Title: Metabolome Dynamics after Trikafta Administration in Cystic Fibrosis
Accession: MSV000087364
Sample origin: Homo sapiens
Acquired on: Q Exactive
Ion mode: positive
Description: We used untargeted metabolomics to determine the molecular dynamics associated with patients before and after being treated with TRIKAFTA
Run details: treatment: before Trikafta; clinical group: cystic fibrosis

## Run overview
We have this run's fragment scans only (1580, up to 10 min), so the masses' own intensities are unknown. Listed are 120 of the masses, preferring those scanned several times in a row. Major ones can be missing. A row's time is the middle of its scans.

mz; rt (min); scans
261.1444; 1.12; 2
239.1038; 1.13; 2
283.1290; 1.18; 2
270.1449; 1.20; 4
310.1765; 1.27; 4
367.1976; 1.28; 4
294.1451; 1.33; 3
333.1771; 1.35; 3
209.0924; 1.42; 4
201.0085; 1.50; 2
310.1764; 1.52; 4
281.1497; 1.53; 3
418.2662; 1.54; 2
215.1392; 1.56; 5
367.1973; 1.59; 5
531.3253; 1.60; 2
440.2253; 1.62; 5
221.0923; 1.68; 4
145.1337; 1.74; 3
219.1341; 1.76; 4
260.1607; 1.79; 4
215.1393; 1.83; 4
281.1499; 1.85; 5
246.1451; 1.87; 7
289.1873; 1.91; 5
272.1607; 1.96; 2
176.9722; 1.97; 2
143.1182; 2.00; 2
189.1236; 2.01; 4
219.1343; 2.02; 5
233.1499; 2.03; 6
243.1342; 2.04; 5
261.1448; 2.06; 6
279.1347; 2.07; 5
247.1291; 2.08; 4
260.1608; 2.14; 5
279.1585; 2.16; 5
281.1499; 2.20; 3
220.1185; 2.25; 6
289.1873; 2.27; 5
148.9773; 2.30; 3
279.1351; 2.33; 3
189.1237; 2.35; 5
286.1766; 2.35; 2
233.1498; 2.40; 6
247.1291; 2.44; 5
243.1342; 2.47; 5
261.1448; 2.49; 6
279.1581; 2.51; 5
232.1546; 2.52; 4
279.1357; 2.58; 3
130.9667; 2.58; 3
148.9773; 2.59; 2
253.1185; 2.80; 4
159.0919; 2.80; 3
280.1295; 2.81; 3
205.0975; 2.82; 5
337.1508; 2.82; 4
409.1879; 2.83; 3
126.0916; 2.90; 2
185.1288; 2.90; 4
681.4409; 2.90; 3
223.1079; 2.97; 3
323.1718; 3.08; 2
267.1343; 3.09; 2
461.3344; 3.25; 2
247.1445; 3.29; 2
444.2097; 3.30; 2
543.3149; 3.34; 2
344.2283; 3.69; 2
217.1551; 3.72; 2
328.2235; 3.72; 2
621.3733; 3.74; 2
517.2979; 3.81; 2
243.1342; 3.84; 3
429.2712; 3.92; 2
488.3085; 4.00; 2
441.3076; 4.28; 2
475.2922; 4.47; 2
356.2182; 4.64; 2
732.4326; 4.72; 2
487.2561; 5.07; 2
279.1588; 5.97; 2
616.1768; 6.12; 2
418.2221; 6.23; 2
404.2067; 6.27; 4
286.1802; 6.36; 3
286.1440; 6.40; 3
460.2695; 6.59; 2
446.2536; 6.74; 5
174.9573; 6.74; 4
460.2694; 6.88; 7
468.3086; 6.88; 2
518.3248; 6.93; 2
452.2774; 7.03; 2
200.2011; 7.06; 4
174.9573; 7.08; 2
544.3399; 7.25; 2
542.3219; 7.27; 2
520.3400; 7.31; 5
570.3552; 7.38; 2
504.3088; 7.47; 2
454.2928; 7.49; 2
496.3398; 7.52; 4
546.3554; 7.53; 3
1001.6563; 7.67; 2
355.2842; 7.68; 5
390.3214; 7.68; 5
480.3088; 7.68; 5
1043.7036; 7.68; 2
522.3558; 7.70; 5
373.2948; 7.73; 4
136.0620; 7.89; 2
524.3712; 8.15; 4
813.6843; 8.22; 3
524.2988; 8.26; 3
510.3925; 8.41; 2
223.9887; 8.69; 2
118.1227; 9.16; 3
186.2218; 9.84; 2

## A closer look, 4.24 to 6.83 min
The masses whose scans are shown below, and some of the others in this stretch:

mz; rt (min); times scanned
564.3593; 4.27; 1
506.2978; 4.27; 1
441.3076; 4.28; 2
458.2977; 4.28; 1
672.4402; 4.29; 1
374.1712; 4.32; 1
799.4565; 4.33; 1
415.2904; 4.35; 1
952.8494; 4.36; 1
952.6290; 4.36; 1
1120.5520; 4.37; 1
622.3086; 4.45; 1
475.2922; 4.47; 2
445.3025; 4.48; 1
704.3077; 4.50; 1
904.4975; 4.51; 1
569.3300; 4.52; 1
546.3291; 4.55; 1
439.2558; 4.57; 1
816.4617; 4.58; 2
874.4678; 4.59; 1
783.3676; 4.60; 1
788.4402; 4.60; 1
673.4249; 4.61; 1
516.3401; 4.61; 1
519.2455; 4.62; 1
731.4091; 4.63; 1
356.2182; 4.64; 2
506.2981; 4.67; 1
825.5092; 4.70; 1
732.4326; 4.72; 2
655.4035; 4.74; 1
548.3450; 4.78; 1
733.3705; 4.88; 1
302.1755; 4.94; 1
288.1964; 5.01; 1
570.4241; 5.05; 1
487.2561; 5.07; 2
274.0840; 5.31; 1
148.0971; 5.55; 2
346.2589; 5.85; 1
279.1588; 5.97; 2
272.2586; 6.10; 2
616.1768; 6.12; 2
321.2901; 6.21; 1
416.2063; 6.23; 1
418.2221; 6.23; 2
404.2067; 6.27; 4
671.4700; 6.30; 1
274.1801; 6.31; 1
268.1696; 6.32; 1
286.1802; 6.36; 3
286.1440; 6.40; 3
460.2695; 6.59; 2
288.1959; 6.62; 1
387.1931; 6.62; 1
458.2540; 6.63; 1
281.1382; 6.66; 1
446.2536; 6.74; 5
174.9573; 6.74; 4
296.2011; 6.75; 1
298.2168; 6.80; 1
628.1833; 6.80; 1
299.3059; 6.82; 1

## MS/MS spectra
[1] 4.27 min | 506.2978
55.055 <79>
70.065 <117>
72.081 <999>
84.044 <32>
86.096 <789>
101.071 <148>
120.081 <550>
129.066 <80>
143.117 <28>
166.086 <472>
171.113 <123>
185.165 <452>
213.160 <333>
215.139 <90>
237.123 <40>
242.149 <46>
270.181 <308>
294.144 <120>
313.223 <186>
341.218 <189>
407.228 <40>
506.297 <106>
Ion C25H40N5O6+, likely [M+H]+ of C25H39N5O6; structure open. (p = 0.86). Likely class: Polypeptides.
Peak assignments:
  55.055: C4H7+
  70.065: C4H8N+
  72.081: C4H10N+
  86.096: C5H12N+
  101.071: C4H9N2O+
  120.081: C8H10N+
  129.066: C5H9N2O2+
  166.086: C9H12NO2+
  171.113: C8H15N2O2+
  185.165: C10H21N2O+
  213.160: C11H21N2O2+
  215.139: C10H19N2O3+
  237.123: C12H17N2O3+
  242.149: C11H20N3O3+
  270.181: C13H24N3O3+
  294.144: C14H20N3O4+
  313.223: C15H29N4O3+
  341.218: C16H29N4O4+
  506.297: C25H40N5O6+ precursor

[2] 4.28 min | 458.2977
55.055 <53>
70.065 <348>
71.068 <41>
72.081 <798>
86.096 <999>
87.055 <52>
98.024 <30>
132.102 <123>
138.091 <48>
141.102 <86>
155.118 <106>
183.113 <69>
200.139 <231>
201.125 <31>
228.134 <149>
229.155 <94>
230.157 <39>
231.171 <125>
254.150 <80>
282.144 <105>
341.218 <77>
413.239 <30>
Ion C21H40N5O6+, likely [M+H]+ of C21H39N5O6; structure open. (p = 0.84).
Peak assignments:
  55.055: C4H7+
  70.065: C4H8N+
  72.081: C4H10N+
  86.096: C5H12N+
  87.055: C3H7N2O+
  132.102: C6H14NO2+
  138.091: C8H12NO+
  141.102: C7H13N2O+
  155.118: C8H15N2O+
  183.113: C9H15N2O2+
  200.139: C9H18N3O2+
  228.134: C10H18N3O3+
  229.155: C11H21N2O3+
  231.171: C11H23N2O3+
  254.150: C12H20N3O3+
  282.144: C13H20N3O4+
  341.218: C16H29N4O4+

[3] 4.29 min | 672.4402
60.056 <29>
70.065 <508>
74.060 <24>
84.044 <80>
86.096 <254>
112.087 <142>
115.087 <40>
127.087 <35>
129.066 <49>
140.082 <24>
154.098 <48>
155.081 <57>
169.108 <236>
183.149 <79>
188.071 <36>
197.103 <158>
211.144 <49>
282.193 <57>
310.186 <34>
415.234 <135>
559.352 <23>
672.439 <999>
Best ion formula, uncertain: C30H58N9O8+. (p = 0.66).
Peak assignments:
  70.065: C4H8N+
  74.060: C3H8NO+
  84.044: C4H6NO+
  86.096: C5H12N+
  112.087: C5H10N3+
  115.087: C5H11N2O+
  127.087: C6H11N2O+
  129.066: C5H9N2O2+
  140.082: C6H10N3O+
  154.098: C7H12N3O+
  155.081: C7H11N2O2+
  169.108: C7H13N4O+
  183.149: C10H19N2O+
  188.071: C11H10NO2+
  197.103: C8H13N4O2+
  211.144: C11H19N2O2+
  282.193: C13H24N5O2+
  415.234: C21H35O8+
  672.439: C30H58N9O8+ precursor

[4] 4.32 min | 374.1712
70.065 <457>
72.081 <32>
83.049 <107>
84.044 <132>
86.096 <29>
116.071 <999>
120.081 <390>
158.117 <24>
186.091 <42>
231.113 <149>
Tentatively O=C1CCC(C(=O)NC(Cc2ccccc2)C(=O)N2CCCC2C(=O)O)N1 or a related isomer (C19H23N3O5, [M+H]+). (p = 0.61).
Peak assignments:
  70.065: C4H8N+
  83.049: C5H7O+
  84.044: C4H6NO+
  116.071: C5H10NO2+
  120.081: C8H10N+
  186.091: C12H12NO+
  231.113: C13H15N2O2+

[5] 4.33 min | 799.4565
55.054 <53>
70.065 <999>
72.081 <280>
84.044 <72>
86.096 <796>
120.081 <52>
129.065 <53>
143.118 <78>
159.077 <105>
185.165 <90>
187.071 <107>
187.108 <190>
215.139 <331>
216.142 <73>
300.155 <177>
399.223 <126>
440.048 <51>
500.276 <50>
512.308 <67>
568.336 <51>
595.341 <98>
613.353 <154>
Ion C36H63N8O12+, likely [M+H]+ of C36H62N8O12; structure open. (p = 0.85). Likely class: Carboxylic acids and derivatives.
Peak assignments:
  55.054: C4H7+
  70.065: C4H8N+
  72.081: C4H10N+
  84.044: C4H6NO+
  86.096: C5H12N+
  120.081: C8H10N+
  129.065: C5H9N2O2+
  143.118: C7H15N2O+
  159.077: C6H11N2O3+
  185.165: C10H21N2O+
  187.071: C7H11N2O4+
  187.108: C8H15N2O3+
  215.139: C10H19N2O3+
  300.155: C13H22N3O5+
  500.276: C27H38N3O6+

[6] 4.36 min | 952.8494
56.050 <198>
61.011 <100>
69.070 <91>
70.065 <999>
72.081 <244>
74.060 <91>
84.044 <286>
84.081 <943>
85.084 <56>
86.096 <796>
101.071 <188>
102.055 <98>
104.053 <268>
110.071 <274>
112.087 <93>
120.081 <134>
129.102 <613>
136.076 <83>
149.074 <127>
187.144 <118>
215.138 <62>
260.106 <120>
Small ions: 136.076 C8H10NO+, 129.102 C6H13N2O+, 120.081 C8H10N+, 112.087 C5H10N3+, 110.071 C5H8N3+, 102.055 C4H8NO2+, 101.071 C4H9N2O+, 86.096 C5H12N+, 84.081 C5H10N+, 84.044 C4H6NO+, 74.060 C3H8NO+, 72.081 C4H10N+, 70.065 C4H8N+, 69.070 C5H9+, 56.050 C3H6N+.

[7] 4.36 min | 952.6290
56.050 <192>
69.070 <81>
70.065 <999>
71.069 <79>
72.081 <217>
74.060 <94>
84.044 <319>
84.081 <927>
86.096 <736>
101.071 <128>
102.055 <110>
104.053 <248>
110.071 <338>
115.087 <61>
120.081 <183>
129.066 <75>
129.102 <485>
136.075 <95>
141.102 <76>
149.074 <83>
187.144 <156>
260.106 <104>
Small ions: 136.075 C8H10NO+, 129.102 C6H13N2O+, 129.066 C5H9N2O2+, 120.081 C8H10N+, 115.087 C5H11N2O+, 110.071 C5H8N3+, 102.055 C4H8NO2+, 101.071 C4H9N2O+, 86.096 C5H12N+, 84.081 C5H10N+, 84.044 C4H6NO+, 74.060 C3H8NO+, 72.081 C4H10N+, 70.065 C4H8N+, 69.070 C5H9+, 56.050 C3H6N+.

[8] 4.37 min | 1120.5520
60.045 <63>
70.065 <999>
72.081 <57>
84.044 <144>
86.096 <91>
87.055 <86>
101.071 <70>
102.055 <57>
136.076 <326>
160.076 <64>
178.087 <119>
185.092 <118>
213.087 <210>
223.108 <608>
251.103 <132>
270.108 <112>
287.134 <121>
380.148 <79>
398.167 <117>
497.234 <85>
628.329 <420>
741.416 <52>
Small ions: 136.076 C8H10NO+, 102.055 C4H8NO2+, 101.071 C4H9N2O+, 87.055 C3H7N2O+, 86.096 C5H12N+, 84.044 C4H6NO+, 72.081 C4H10N+, 70.065 C4H8N+, 60.045 C2H6NO+.

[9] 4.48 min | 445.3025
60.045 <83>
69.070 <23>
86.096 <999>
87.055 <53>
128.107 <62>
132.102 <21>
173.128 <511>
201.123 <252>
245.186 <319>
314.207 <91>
Ion C21H41N4O6+, likely [M+H]+ of C21H40N4O6; structure open. (p = 0.99).
Peak assignments:
  60.045: C2H6NO+
  86.096: C5H12N+
  87.055: C3H7N2O+
  128.107: C7H14NO+
  173.128: C8H17N2O2+
  201.123: C9H17N2O3+
  245.186: C12H25N2O3+
  314.207: C15H28N3O4+

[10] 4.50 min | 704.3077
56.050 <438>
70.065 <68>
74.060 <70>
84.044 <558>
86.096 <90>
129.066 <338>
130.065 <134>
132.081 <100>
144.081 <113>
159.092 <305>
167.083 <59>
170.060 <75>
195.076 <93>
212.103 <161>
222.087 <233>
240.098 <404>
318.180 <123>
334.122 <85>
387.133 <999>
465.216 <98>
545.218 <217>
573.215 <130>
Ion C32H46N7O9S+, likely [M+H]+ of C32H45N7O9S; structure open. (p = 0.96).
Peak assignments:
  56.050: C3H6N+
  70.065: C4H8N+
  74.060: C3H8NO+
  84.044: C4H6NO+
  86.096: C5H12N+
  129.066: C5H9N2O2+
  130.065: C9H8N+
  132.081: C9H10N+
  144.081: C10H10N+
  159.092: C10H11N2+
  195.076: C9H11N2O3+
  212.103: C9H14N3O3+
  222.087: C10H12N3O3+
  240.098: C10H14N3O4+

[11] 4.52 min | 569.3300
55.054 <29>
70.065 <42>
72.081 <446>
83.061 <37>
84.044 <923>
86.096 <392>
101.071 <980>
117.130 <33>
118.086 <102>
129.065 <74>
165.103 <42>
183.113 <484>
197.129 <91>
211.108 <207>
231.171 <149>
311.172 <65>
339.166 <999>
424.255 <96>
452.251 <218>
Ion C26H45N6O8+, likely [M+H]+ of C26H44N6O8; structure open. (p = 0.94). Likely class: Polypeptides.
Chance of each structure for C26H44N6O8 [M+H]+:
  CCC(C)C(NC(=O)C(CCC(N)=O)NC(=O)C(NC(=O)C1CCC(=O)N1)C(C)C)C(=O)NC(C(=O)O)C(C)C (in silico): 0.06
  CC(C)CC(NC(=O)C(CCC(N)=O)NC(=O)C(NC(=O)C1CCC(=O)N1)C(C)C)C(=O)NC(C(=O)O)C(C)C (in silico): 0.05
  other: 0.89
Peak assignments:
  70.065: C4H8N+
  72.081: C4H10N+
  84.044: C4H6NO+
  86.096: C5H12N+
  101.071: C4H9N2O+
  118.086: C5H12NO2+
  129.065: C5H9N2O2+
  183.113: C9H15N2O2+
  197.129: C10H17N2O2+
  211.108: C10H15N2O3+
  231.171: C11H23N2O3+
  311.172: C14H23N4O4+
  339.166: C15H23N4O5+
  424.255: C20H34N5O5+
  452.251: C21H34N5O6+

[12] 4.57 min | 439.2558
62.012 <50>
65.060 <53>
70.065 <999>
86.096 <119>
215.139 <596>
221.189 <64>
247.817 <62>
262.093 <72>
Ion C21H35N4O6+, likely [M+H]+ of C21H34N4O6; structure open. (p = 0.96). Likely class: Polypeptides.
Chance of each structure for C21H34N4O6 [M+H]+:
  CCC(C)C(NC(=O)C1CCC(=O)N1)C(=O)N1CCCC1C(=O)NC(C(=O)O)C(C)C (in silico): 0.07
  CC(C)CC(NC(=O)C1CCC(=O)N1)C(=O)N1CCCC1C(=O)NC(C(=O)O)C(C)C (in silico): 0.05
  other: 0.88
Peak assignments:
  70.065: C4H8N+
  86.096: C5H12N+
  215.139: C10H19N2O3+
  221.189: C15H25O+

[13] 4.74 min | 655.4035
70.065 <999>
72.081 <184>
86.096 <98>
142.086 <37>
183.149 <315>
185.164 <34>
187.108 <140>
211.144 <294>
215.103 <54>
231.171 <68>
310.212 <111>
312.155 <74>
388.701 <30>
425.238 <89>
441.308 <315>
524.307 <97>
Ion C31H55N6O9+, likely [M+H]+ of C31H54N6O9; structure open. (p = 1.00).
Peak assignments:
  70.065: C4H8N+
  72.081: C4H10N+
  86.096: C5H12N+
  183.149: C10H19N2O+
  187.108: C8H15N2O3+
  211.144: C11H19N2O2+
  231.171: C11H23N2O3+
  310.212: C16H28N3O3+
  312.155: C14H22N3O5+
  425.238: C20H33N4O6+
  524.307: C25H42N5O7+

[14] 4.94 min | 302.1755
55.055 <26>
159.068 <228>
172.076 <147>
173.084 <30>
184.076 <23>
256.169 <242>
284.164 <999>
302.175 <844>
Ion C18H24NO3+, likely [M+H]+ of C18H23NO3; structure open. (p = 1.00). Likely class: Quinolines and derivatives.
Peak assignments:
  159.068: C10H9NO+•
  172.076: C11H10NO+
  256.169: C17H22NO+
  284.164: C18H22NO2+
  302.175: C18H24NO3+ precursor

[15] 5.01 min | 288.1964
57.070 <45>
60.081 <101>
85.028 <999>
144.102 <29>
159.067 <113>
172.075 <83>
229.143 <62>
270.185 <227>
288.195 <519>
Ion formula C18H26NO2+; adduct and structure open. (p = 0.96). Likely class: Quinolines and derivatives.
Peak assignments:
  57.070: C4H9+
  60.081: C3H10N+
  85.028: C4H5O2+
  159.067: C10H9NO+•
  172.075: C11H10NO+
  270.185: C18H24NO+
  288.195: C18H26NO2+ precursor

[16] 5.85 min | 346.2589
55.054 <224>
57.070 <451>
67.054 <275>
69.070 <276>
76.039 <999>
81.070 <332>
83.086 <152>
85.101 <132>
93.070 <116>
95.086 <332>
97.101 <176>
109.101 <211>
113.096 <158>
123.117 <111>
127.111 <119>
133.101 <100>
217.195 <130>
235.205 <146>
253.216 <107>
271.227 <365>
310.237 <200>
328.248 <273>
Level 3: related to the [M+H]+ ion of 3-hydroxytetradecanoyl glycine, CCCCCCCCCCCC(O)CC(=O)NCC(=O)O, with +C2H4O (+44.0262 Da). 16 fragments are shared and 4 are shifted. Ion C18H36NO5+, neutral C18H35NO5. The scaffold is a hypothesis.
Peak assignments:
  55.054: C4H7+
  57.070: C4H9+
  67.054: C5H7+
  69.070: C5H9+
  76.039: C2H6NO2+
  81.070: C6H9+
  83.086: C6H11+
  85.101: C6H13+
  93.070: C7H9+
  95.086: C7H11+
  97.101: C7H13+
  109.101: C8H13+
  113.096: C7H13O+
  123.117: C9H15+
  127.111: C8H15O+
  235.205: C16H27O+
  253.216: C16H29O2+
  328.248: C18H34NO4+

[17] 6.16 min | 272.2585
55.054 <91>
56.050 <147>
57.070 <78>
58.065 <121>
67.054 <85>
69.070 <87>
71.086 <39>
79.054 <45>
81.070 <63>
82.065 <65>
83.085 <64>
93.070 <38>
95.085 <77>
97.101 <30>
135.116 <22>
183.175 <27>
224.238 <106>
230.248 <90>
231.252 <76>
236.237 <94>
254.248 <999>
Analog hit: 1-(hydroxyamino)pentadecan-2-ol | CCCCCCCCCCCCCC(O)CNO | [M+H]+ | delta +12.0000 | +C. (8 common, 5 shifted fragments) So [M+H]+ of C16H33NO2. The formula is firmer than the structure.
Peak assignments:
  55.054: C4H7+
  56.050: C3H6N+
  57.070: C4H9+
  67.054: C5H7+
  69.070: C5H9+
  71.086: C5H11+
  79.054: C6H7+
  81.070: C6H9+
  82.065: C5H8N+
  83.085: C6H11+
  93.070: C7H9+
  95.085: C7H11+
  97.101: C7H13+
  224.238: C15H30N+
  236.237: C16H30N+
  254.248: C16H32NO+

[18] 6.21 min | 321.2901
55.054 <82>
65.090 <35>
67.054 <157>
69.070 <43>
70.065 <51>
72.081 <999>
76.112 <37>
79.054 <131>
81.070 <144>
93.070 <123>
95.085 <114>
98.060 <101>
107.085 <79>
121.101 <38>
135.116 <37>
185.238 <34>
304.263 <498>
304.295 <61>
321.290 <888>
Tentatively the lipid FA 16:3 amide of putrescine (C20H36N2O, [M+H]+). (p = 0.63).
Peak assignments:
  55.054: C4H7+
  67.054: C5H7+
  69.070: C5H9+
  70.065: C4H8N+
  72.081: C4H10N+
  79.054: C6H7+
  81.070: C6H9+
  93.070: C7H9+
  95.085: C7H11+
  98.060: C5H8NO+
  107.085: C8H11+
  304.263: C20H34NO+
  321.290: C20H37N2O+ precursor

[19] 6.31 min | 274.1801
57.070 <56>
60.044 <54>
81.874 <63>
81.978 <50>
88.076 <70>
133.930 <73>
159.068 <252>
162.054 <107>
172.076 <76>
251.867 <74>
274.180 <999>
Ion formula C17H24NO2+; adduct and structure open. (p = 0.91).
Chance of each structure for C17H23NO2 [M+H]+:
  2-(8-hydroxyoctyl)-1H-quinolin-4-one, O=c1cc(CCCCCCCCO)[nH]c2ccccc12: 0.09
  1-hydroxy-2-octylquinolin-4-one, CCCCCCCCc1cc(=O)c2ccccc2n1O: 0.05
  other: 0.86
Peak assignments:
  57.070: C4H9+
  60.044: C2H6NO+
  88.076: C4H10NO+
  159.068: C10H9NO+•
  162.054: C9H8NO2+
  172.076: C11H10NO+
  274.180: C17H24NO2+ precursor

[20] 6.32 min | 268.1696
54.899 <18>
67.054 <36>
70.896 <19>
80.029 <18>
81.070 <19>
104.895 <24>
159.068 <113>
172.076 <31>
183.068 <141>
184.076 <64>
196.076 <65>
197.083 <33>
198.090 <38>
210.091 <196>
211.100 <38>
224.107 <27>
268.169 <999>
C18H22NO+ fits the precursor's mass; [M+H]+ of C18H21NO. Structure not assigned.
Peak assignments:
  67.054: C5H7+
  81.070: C6H9+
  159.068: C10H9NO+•
  172.076: C11H10NO+
  183.068: C12H9NO+•
  184.076: C12H10NO+
  196.076: C13H10NO+
  197.083: C13H11NO+•
  198.090: C13H12NO+
  210.091: C14H12NO+
  211.100: C14H13NO+•
  224.107: C15H14NO+
  268.169: C18H22NO+ precursor

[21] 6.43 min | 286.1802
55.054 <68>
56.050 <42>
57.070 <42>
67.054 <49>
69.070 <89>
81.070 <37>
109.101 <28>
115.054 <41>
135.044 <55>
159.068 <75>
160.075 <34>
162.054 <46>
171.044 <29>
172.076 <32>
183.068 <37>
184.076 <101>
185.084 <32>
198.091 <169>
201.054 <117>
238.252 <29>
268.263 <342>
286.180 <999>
Best ion formula, uncertain: C18H24NO2+. (p = 0.77).
Peak assignments:
  55.054: C4H7+
  56.050: C3H6N+
  57.070: C4H9+
  67.054: C5H7+
  69.070: C5H9+
  81.070: C6H9+
  109.101: C8H13+
  115.054: C9H7+
  135.044: C8H7O2+
  159.068: C10H9NO+•
  160.075: C10H10NO+
  162.054: C9H8NO2+
  171.044: C11H7O2+
  172.076: C11H10NO+
  183.068: C12H9NO+•
  184.076: C12H10NO+
  198.091: C13H12NO+
  286.180: C18H24NO2+ precursor

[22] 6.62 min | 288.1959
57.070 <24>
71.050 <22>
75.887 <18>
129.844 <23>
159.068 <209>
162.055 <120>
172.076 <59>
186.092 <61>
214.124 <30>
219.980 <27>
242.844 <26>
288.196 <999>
Ion formula C18H26NO2+; adduct and structure open. (p = 1.00). Likely class: Quinolines and derivatives.
Peak assignments:
  57.070: C4H9+
  71.050: C4H7O+
  159.068: C10H9NO+•
  162.055: C9H8NO2+
  172.076: C11H10NO+
  186.092: C12H12NO+
  288.196: C18H26NO2+ precursor

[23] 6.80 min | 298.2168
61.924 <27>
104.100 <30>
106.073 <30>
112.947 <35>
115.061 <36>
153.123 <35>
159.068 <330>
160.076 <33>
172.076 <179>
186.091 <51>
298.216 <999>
Tentatively CCCCCCCCC=CCc1cc(=O)c2ccccc2[nH]1 or a related isomer (C20H27NO, [M+H]+). (p = 0.64).
Chance of each structure for C20H27NO [M+H]+:
  CCCCCCCCC=CCc1cc(=O)c2ccccc2[nH]1: 0.50
  2-[(E)-dec-1-enyl]-1-methylquinolin-4-one, CCCCCCCCC=Cc1cc(=O)c2ccccc2n1C: 0.06
  2-octyl-1-prop-1-enylquinolin-4-one, CC=Cn1c(CCCCCCCC)cc(=O)c2ccccc21: 0.04
  other: 0.40
Peak assignments:
  159.068: C10H9NO+•
  160.076: C10H10NO+
  172.076: C11H10NO+
  186.091: C12H12NO+
  298.216: C20H28NO+ precursor

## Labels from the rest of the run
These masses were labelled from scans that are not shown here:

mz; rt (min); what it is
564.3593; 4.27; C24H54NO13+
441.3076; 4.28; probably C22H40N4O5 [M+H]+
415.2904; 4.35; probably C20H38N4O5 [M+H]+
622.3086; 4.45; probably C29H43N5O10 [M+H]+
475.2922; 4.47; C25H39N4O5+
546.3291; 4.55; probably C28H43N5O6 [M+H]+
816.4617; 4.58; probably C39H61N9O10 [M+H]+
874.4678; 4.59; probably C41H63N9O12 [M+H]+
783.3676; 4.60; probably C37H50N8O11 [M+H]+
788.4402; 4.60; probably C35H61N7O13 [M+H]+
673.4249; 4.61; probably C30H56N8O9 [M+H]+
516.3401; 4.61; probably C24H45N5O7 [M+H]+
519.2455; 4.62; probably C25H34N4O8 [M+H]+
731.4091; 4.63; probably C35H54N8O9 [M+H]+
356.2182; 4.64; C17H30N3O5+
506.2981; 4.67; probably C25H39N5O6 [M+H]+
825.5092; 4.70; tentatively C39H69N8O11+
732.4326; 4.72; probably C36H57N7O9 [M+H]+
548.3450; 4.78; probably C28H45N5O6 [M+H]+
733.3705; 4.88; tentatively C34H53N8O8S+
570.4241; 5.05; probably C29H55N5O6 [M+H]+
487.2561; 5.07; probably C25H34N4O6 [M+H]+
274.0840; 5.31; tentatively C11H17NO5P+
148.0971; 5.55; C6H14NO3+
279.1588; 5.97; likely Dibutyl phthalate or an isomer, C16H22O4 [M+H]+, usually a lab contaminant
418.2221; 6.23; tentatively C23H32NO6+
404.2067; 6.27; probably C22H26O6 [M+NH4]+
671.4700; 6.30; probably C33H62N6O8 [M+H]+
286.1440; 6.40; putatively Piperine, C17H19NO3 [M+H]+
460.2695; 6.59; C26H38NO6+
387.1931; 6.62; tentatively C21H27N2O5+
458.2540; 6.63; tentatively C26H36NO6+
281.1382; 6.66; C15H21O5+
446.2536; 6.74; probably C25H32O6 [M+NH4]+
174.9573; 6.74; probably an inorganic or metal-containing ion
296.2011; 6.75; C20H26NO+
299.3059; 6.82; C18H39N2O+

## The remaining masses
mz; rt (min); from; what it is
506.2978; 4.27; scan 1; probably C25H39N5O6 [M+H]+
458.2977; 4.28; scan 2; probably C21H39N5O6 [M+H]+
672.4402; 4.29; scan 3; tentatively C30H58N9O8+
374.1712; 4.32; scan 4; tentatively O=C1CCC(C(=O)NC(Cc2ccccc2)C(=O)N2CCCC2C(=O)O)N1 or an isomer, C19H23N3O5 [M+H]+
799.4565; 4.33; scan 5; probably C36H62N8O12 [M+H]+
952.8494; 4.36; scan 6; unknown
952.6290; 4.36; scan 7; unknown
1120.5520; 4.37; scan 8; unknown
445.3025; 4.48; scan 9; probably C21H40N4O6 [M+H]+
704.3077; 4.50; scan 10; probably C32H45N7O9S [M+H]+
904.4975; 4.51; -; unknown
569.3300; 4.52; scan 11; probably C26H44N6O8 [M+H]+
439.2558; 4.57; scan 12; probably C21H34N4O6 [M+H]+
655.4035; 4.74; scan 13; probably C31H54N6O9 [M+H]+
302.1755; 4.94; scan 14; probably C18H23NO3 [M+H]+
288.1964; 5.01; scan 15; C18H26NO2+
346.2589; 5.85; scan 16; probably C18H35NO5 [M+H]+
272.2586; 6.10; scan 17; probably C16H33NO2 [M+H]+
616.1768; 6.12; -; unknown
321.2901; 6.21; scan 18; tentatively FA 16:3 amide of putrescine, C20H36N2O [M+H]+
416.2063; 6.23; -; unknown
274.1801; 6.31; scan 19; C17H24NO2+
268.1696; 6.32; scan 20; probably C18H21NO [M+H]+
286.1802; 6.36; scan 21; tentatively C18H24NO2+
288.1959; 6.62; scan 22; C18H26NO2+
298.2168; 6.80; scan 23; tentatively CCCCCCCCC=CCc1cc(=O)c2ccccc2[nH]1 or an isomer, C20H27NO [M+H]+
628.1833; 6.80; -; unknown